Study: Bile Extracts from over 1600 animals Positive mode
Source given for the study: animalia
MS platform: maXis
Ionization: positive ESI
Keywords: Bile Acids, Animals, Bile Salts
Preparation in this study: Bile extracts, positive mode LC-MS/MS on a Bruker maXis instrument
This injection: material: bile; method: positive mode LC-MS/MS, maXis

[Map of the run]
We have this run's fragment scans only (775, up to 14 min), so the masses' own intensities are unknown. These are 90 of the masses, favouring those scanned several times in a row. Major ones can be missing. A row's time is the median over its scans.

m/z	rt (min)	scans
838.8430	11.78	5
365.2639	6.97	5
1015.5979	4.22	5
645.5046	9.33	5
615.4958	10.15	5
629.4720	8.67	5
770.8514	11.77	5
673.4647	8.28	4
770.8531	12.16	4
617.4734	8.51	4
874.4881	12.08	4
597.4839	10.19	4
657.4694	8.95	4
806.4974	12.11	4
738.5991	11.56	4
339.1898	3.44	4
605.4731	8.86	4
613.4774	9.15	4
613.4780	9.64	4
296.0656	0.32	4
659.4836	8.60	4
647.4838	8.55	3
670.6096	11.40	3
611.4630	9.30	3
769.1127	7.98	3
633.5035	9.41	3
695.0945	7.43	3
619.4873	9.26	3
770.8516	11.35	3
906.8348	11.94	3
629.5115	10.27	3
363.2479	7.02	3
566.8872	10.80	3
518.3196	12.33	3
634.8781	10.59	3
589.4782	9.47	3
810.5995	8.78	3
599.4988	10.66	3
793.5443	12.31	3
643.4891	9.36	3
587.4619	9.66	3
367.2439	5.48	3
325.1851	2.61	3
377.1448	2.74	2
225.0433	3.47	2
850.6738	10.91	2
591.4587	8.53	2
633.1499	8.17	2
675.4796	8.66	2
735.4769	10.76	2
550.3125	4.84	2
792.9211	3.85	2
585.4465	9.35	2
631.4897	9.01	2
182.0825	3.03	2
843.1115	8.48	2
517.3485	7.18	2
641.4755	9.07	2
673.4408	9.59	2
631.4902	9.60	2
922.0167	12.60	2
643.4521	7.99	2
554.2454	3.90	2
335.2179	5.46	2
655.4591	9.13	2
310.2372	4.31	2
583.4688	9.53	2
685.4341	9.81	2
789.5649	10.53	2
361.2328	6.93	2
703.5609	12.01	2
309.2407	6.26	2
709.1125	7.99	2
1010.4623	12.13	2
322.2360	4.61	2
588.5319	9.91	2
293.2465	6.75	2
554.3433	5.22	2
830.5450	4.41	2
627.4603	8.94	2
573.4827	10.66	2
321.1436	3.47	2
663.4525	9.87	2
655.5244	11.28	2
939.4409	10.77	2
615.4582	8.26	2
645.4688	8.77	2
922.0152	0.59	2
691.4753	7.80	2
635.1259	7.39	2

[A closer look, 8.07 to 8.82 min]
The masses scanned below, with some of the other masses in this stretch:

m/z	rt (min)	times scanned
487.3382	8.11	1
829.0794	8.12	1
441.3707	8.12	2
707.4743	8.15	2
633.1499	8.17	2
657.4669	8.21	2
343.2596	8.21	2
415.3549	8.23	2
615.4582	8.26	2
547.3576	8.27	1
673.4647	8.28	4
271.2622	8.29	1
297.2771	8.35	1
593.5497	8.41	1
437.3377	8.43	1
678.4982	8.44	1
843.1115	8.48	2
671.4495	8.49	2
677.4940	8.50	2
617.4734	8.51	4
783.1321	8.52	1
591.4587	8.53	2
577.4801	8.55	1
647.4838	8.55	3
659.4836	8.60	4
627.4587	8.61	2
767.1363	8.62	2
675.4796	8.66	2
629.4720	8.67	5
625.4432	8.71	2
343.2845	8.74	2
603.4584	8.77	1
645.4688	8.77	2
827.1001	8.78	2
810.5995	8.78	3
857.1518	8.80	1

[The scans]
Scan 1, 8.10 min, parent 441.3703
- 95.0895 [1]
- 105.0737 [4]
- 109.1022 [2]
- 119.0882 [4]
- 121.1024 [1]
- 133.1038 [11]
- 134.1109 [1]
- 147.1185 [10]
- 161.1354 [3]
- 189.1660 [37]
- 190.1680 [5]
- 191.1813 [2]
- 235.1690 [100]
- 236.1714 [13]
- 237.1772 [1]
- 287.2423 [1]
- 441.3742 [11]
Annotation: Composition C30H49O2+; not identified further. This scan alone may not settle the call. (p = 0.92).
Possible structures for C30H48O2 [M+H]+ (probability):
11-oxo-alpha-amyrin, CC1CCC2(C)CCC3(C)C(=CC(=O)C4C5(C)CCC(O)C(C)(C)C5CCC43C)C2C1C (0.18)
other (0.82)
Annotated peaks:
235.1690 = C15H23O2+
441.3742 = C30H49O2+ (precursor)

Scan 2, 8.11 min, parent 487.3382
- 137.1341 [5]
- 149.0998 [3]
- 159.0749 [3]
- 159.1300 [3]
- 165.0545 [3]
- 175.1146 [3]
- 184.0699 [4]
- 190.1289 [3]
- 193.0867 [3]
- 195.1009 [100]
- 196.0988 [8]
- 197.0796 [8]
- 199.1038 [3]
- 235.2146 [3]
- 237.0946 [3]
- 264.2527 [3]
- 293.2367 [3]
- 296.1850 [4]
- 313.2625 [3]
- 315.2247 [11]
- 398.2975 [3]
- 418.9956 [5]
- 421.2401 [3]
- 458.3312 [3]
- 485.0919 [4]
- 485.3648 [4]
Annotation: Best ion formula, uncertain: C30H47O5+. (p = 0.55).
Annotated peaks:
195.1009 = C11H15O3+
197.0796 = C10H13O4+

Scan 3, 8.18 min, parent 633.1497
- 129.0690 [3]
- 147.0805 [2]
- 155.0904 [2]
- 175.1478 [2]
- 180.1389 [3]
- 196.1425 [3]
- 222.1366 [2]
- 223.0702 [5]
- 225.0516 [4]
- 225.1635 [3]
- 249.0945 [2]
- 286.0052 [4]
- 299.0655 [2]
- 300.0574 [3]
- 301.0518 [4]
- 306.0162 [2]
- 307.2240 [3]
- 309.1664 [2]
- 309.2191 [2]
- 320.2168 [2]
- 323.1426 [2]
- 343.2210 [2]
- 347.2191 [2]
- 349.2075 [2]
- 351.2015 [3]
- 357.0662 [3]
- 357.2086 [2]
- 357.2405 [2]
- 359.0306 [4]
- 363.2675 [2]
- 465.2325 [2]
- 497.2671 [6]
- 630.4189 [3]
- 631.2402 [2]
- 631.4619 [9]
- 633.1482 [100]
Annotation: Likely siloxane background ion. This scan alone may not settle the call. (p = 0.83)

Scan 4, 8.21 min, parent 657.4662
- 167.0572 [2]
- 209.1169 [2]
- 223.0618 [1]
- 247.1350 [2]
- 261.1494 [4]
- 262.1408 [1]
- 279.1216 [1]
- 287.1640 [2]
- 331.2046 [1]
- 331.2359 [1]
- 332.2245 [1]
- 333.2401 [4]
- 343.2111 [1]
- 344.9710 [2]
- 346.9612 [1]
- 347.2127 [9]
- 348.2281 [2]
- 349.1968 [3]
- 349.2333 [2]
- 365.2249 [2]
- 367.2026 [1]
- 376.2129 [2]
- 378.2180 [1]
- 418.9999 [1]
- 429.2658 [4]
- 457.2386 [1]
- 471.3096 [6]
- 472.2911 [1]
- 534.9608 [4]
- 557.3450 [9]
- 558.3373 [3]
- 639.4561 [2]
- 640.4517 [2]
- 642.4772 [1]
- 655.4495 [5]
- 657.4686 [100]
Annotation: Mass differences fit H2O to 639.4561.

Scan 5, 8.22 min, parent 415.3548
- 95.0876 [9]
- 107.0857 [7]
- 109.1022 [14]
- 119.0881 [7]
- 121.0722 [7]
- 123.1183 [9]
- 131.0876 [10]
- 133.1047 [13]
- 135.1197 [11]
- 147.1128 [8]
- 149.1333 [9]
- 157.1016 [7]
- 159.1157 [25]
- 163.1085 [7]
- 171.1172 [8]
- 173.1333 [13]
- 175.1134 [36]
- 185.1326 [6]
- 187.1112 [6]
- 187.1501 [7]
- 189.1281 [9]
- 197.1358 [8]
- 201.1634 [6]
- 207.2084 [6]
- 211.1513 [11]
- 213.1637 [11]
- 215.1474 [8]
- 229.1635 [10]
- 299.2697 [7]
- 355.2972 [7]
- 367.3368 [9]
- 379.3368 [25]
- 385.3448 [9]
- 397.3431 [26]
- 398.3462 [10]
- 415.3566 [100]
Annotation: Ion C28H47O2+, likely [M+H]+ of C28H46O2; structure open. (p = 0.81).
Possible structures for C28H46O2 [M+H]+ (probability):
CC(C)C(C)CCC(C)C1CCC2C3C(C=O)=C4CC(O)CCC4(C)C3CCC12C (0.17)
7-Ketocampesterol, CC(C)C(C)CCC(C)C1CCC2C3C(=O)C=C4CC(O)CCC4(C)C3CCC12C (0.12)
CCC(CCCC1CCC2C3C(=O)C=C4CC(O)CCC4(C)C3CCC12C)C(C)C (0.03)
other (0.68)
Annotated peaks:
107.0857 = C8H11+
109.1022 = C8H13+
123.1183 = C9H15+
149.1333 = C11H17+
157.1016 = C12H13+
159.1157 = C12H15+
171.1172 = C13H15+
173.1333 = C13H17+
185.1326 = C14H17+
187.1112 = C13H15O+
189.1281 = C13H17O+
201.1634 = C15H21+
207.2084 = C15H27+
213.1637 = C16H21+
299.2697 = C22H35+
355.2972 = C25H39O+ loss of C3H8O
367.3368 = C27H43+ loss of CH4O2
379.3368 = C28H43+ loss of 2 H2O
385.3448 = C27H45O+ loss of CH2O
397.3431 = C28H45O+ loss of H2O
415.3566 = C28H47O2+ (precursor)

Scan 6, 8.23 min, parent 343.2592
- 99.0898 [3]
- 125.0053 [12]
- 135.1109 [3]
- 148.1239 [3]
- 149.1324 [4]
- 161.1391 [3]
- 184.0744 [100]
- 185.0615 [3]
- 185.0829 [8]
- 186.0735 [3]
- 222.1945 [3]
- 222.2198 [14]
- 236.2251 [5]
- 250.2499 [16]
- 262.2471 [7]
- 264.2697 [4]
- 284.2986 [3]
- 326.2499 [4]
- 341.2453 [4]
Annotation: Formula candidates: C18H35N2O4+ 0.11.

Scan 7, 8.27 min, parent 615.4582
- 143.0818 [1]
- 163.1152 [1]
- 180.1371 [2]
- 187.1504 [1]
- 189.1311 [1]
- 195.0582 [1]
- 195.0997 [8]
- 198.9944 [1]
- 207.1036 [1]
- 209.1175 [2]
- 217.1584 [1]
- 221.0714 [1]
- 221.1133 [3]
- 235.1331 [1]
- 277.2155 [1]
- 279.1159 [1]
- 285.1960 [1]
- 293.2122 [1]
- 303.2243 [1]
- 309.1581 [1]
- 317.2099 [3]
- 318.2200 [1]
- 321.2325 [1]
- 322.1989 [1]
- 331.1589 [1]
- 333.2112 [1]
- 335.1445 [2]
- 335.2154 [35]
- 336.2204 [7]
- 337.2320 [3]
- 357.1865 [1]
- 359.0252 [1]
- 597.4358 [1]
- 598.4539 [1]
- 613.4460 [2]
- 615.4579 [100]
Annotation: Ion C36H64NaO6+, likely [M+Na]+ of C36H64O6; structure open. (p = 0.92). Likely class: Fatty Acyls.
Annotated peaks:
209.1175 = C12H17O3+
221.1133 = C11H18NaO3+
335.2154 = C18H32NaO4+
337.2320 = C18H34NaO4+
615.4579 = C36H64NaO6+ (precursor)

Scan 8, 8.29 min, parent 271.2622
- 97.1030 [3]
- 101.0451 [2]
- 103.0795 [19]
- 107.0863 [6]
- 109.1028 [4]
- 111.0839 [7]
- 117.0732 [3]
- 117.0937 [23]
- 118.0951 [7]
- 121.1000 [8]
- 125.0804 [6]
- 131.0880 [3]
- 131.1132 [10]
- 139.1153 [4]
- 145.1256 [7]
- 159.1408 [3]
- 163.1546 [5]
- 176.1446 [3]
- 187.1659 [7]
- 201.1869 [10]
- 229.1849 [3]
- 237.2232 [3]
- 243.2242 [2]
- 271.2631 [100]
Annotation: Best ion formula, uncertain: C17H35O2+.

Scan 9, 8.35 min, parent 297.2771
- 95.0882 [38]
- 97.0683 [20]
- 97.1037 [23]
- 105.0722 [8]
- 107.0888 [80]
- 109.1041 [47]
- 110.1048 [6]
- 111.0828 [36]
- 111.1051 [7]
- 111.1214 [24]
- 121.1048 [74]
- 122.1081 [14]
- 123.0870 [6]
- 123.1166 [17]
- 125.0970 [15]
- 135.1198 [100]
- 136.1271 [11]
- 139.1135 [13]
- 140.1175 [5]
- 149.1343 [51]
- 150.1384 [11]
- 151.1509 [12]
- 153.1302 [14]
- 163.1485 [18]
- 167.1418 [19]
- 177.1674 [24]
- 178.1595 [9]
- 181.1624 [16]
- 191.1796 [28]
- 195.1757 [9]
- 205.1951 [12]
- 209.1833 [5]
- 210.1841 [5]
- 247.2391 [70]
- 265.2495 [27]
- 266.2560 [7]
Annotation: Composition C19H37O2+; not identified further. This scan alone may not settle the call. Much of the strong signal is not assigned to this ion.

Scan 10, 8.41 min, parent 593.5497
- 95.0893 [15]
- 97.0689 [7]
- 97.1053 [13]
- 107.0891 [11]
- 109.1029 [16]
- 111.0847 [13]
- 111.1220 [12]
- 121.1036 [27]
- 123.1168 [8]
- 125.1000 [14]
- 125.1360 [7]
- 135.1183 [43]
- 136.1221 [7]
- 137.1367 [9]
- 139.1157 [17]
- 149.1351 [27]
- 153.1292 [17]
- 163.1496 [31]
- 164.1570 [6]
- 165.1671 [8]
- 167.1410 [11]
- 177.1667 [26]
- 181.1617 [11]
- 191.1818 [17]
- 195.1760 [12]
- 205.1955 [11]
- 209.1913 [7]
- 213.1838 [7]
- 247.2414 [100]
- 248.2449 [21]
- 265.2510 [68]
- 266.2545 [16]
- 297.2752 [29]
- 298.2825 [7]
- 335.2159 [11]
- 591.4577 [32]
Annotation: Best ion formula, uncertain: C38H73O4+. This scan alone may not settle the call.

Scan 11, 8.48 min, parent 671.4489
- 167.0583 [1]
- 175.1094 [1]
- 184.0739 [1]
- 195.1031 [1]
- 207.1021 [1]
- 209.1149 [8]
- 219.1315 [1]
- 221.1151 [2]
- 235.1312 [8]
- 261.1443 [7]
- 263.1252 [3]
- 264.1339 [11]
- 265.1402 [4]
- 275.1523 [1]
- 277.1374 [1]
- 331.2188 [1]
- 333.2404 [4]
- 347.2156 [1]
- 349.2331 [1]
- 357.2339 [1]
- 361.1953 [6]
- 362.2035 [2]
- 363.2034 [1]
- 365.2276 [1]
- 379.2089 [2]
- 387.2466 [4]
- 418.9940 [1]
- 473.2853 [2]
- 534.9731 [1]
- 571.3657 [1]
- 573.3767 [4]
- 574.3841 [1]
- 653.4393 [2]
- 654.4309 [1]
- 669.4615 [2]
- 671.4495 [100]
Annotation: Mass differences fit H2O to 653.4393. Formula candidates: C32H69N2O8P2+ 0.15.

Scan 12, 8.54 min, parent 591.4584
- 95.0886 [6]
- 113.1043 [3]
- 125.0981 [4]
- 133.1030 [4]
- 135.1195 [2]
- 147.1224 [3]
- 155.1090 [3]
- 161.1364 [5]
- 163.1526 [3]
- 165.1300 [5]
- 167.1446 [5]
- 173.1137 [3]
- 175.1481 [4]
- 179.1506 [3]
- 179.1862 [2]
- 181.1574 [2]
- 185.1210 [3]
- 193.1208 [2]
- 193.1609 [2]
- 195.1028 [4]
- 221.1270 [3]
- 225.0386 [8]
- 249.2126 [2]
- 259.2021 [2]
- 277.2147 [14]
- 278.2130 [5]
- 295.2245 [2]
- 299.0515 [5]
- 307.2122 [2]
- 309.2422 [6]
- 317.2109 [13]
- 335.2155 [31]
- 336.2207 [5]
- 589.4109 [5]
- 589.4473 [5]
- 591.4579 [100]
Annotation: Best ion formula, uncertain: C36H63O6+.

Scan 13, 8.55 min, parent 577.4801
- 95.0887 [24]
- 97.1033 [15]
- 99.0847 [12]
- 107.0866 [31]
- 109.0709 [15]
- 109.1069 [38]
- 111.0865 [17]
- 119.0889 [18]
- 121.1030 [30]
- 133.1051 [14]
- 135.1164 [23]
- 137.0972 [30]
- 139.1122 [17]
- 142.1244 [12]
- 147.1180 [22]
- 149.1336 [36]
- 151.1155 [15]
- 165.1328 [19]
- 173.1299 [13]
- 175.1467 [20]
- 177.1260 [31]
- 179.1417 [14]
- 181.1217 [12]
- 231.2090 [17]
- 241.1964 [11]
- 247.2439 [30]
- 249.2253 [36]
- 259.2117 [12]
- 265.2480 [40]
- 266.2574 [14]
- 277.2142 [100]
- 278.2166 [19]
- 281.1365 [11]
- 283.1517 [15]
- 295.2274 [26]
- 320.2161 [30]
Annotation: Best ion formula, uncertain: C36H65O5+. (p = 0.77).
Annotated peaks:
107.0866 = C8H11+
135.1164 = C10H15+
137.0972 = C9H13O+
139.1122 = C9H15O+
147.1180 = C11H15+
149.1336 = C11H17+
175.1467 = C13H19+
177.1260 = C12H17O+
179.1417 = C12H19O+
181.1217 = C11H17O2+
231.2090 = C17H27+
241.1964 = C18H25+
247.2439 = C18H31+
277.2142 = C18H29O2+
281.1365 = C15H21O5+
283.1517 = C15H23O5+
295.2274 = C18H31O3+

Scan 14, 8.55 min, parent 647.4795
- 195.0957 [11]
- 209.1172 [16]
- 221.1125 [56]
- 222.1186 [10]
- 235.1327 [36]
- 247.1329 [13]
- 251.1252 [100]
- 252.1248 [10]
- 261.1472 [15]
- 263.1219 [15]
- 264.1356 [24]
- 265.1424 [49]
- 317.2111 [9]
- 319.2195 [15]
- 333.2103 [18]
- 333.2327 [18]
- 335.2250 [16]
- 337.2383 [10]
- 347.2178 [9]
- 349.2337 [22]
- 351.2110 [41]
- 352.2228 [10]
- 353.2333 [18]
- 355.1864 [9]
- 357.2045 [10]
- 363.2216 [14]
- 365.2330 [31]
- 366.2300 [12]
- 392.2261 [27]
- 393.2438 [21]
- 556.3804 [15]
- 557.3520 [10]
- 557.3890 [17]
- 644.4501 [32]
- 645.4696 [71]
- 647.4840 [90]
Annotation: Ion C37H68NaO7+, likely [M+Na]+ of C37H68O7; structure open. This scan alone may not settle the call. (p = 0.77).
Annotated peaks:
209.1172 = C12H17O3+
221.1125 = C11H18NaO3+
235.1327 = C14H19O3+
247.1329 = C15H19O3+
337.2383 = C20H33O4+
353.2333 = C20H33O5+
647.4840 = C37H68NaO7+ (precursor)

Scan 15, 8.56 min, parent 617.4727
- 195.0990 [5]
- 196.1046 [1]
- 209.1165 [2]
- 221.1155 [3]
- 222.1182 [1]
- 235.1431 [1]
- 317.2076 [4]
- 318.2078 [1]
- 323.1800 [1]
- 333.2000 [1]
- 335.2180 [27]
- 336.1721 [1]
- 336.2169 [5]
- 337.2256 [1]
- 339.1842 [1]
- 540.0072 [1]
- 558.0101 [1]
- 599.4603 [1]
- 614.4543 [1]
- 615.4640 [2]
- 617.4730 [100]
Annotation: Best ion formula, uncertain: C36H66NaO6+. (p = 0.66).
Annotated peaks:
195.0990 = C9H16NaO3+
617.4730 = C36H66NaO6+ (precursor)

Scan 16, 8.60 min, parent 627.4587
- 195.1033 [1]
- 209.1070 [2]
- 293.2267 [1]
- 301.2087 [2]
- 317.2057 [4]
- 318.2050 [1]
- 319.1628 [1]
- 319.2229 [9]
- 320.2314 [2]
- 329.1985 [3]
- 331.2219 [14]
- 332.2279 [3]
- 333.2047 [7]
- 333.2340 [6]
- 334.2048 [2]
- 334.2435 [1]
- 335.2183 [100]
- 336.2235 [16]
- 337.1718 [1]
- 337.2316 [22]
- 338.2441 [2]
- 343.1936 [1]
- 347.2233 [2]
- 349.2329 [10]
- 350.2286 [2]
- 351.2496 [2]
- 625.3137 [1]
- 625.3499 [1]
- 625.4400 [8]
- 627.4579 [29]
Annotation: Best ion formula, uncertain: C39H63O6+. This scan alone may not settle the call. (p = 0.78).
Possible structures for C39H62O6 [M+H]+ (probability):
CC(C)CCCC(C)C1CCC2C3C(=O)C=C4CC(OC(=O)CCCCCCCC(=O)CCC(=O)O)CCC4(C)C3CCC12C (0.07)
CC(C)CCCC(C)C1CCC2C3C(=O)CC4=CC(OC(=O)CCCCCCCC(=O)CCC(=O)O)CCC4(C)C3CCC12C (0.03)
other (0.90)
Annotated peaks:
319.2229 = C20H31O3+
333.2047 = C20H29O4+
335.2183 = C20H31O4+
627.4579 = C39H63O6+ (precursor)

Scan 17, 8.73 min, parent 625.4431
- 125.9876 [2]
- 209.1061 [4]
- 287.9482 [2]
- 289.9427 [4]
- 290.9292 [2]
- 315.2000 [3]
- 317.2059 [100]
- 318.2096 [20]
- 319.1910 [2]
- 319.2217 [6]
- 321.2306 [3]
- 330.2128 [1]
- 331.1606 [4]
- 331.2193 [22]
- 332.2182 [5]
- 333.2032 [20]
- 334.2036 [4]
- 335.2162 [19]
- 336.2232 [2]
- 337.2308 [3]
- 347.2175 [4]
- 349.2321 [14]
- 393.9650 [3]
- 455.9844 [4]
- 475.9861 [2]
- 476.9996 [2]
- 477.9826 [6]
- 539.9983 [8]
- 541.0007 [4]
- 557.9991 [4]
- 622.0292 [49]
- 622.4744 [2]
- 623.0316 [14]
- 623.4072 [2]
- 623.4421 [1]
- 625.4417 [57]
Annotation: Best ion formula, uncertain: C39H61O6+. The call may need more than this one scan. Much of the strong signal is not assigned to this ion.

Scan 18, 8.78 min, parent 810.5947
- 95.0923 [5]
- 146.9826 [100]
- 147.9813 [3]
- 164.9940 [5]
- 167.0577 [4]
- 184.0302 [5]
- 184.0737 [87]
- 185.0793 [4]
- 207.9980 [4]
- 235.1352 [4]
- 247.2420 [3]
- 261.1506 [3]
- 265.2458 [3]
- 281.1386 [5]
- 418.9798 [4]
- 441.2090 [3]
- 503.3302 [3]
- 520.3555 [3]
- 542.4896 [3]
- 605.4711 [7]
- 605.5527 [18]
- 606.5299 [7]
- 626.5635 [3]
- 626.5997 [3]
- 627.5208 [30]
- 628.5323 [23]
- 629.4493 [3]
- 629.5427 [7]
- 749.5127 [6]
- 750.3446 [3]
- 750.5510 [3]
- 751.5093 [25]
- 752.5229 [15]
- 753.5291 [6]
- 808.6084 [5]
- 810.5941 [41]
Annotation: Ion C46H85NO8P+, likely [M+H]+ of C46H84NO8P; structure open. (p = 0.83).
Annotated peaks:
146.9826 = C4H4O4P+
164.9940 = C4H6O5P+
207.9980 = C5H7NO6P+
281.1386 = C15H21O5+
605.5527 = C39H73O4+
628.5323 = C40H70NO4+
752.5229 = C42H75NO8P+ loss of C4H10
810.5941 = C46H85NO8P+ (precursor)

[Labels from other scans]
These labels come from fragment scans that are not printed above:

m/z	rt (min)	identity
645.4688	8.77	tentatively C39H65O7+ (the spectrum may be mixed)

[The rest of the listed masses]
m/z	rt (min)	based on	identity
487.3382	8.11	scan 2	tentatively C30H47O5+
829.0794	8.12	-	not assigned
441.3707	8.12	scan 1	probably C30H49O2+
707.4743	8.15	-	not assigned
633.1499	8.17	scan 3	probably a siloxane background ion
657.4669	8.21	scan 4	not assigned
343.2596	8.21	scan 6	not assigned
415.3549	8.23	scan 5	probably C28H46O2 [M+H]+
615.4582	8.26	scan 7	probably C36H64O6 [M+Na]+
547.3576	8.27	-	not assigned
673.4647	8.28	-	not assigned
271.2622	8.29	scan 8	tentatively C17H35O2+
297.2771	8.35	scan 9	probably C19H37O2+ (the spectrum may be mixed)
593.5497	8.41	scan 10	tentatively C38H73O4+
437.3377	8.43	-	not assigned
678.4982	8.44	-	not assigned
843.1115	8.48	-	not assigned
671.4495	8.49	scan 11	not assigned
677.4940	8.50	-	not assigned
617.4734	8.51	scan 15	tentatively C36H66NaO6+
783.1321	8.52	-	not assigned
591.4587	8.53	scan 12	tentatively C36H63O6+
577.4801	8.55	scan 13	tentatively C36H65O5+
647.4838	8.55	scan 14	probably C37H68O7 [M+Na]+
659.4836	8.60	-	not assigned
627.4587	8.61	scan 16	tentatively C39H63O6+
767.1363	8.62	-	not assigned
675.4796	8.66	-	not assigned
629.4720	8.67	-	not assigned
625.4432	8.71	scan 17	tentatively C39H61O6+ (the spectrum may be mixed)
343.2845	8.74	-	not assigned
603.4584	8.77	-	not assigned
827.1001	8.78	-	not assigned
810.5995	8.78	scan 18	probably C46H84NO8P [M+H]+
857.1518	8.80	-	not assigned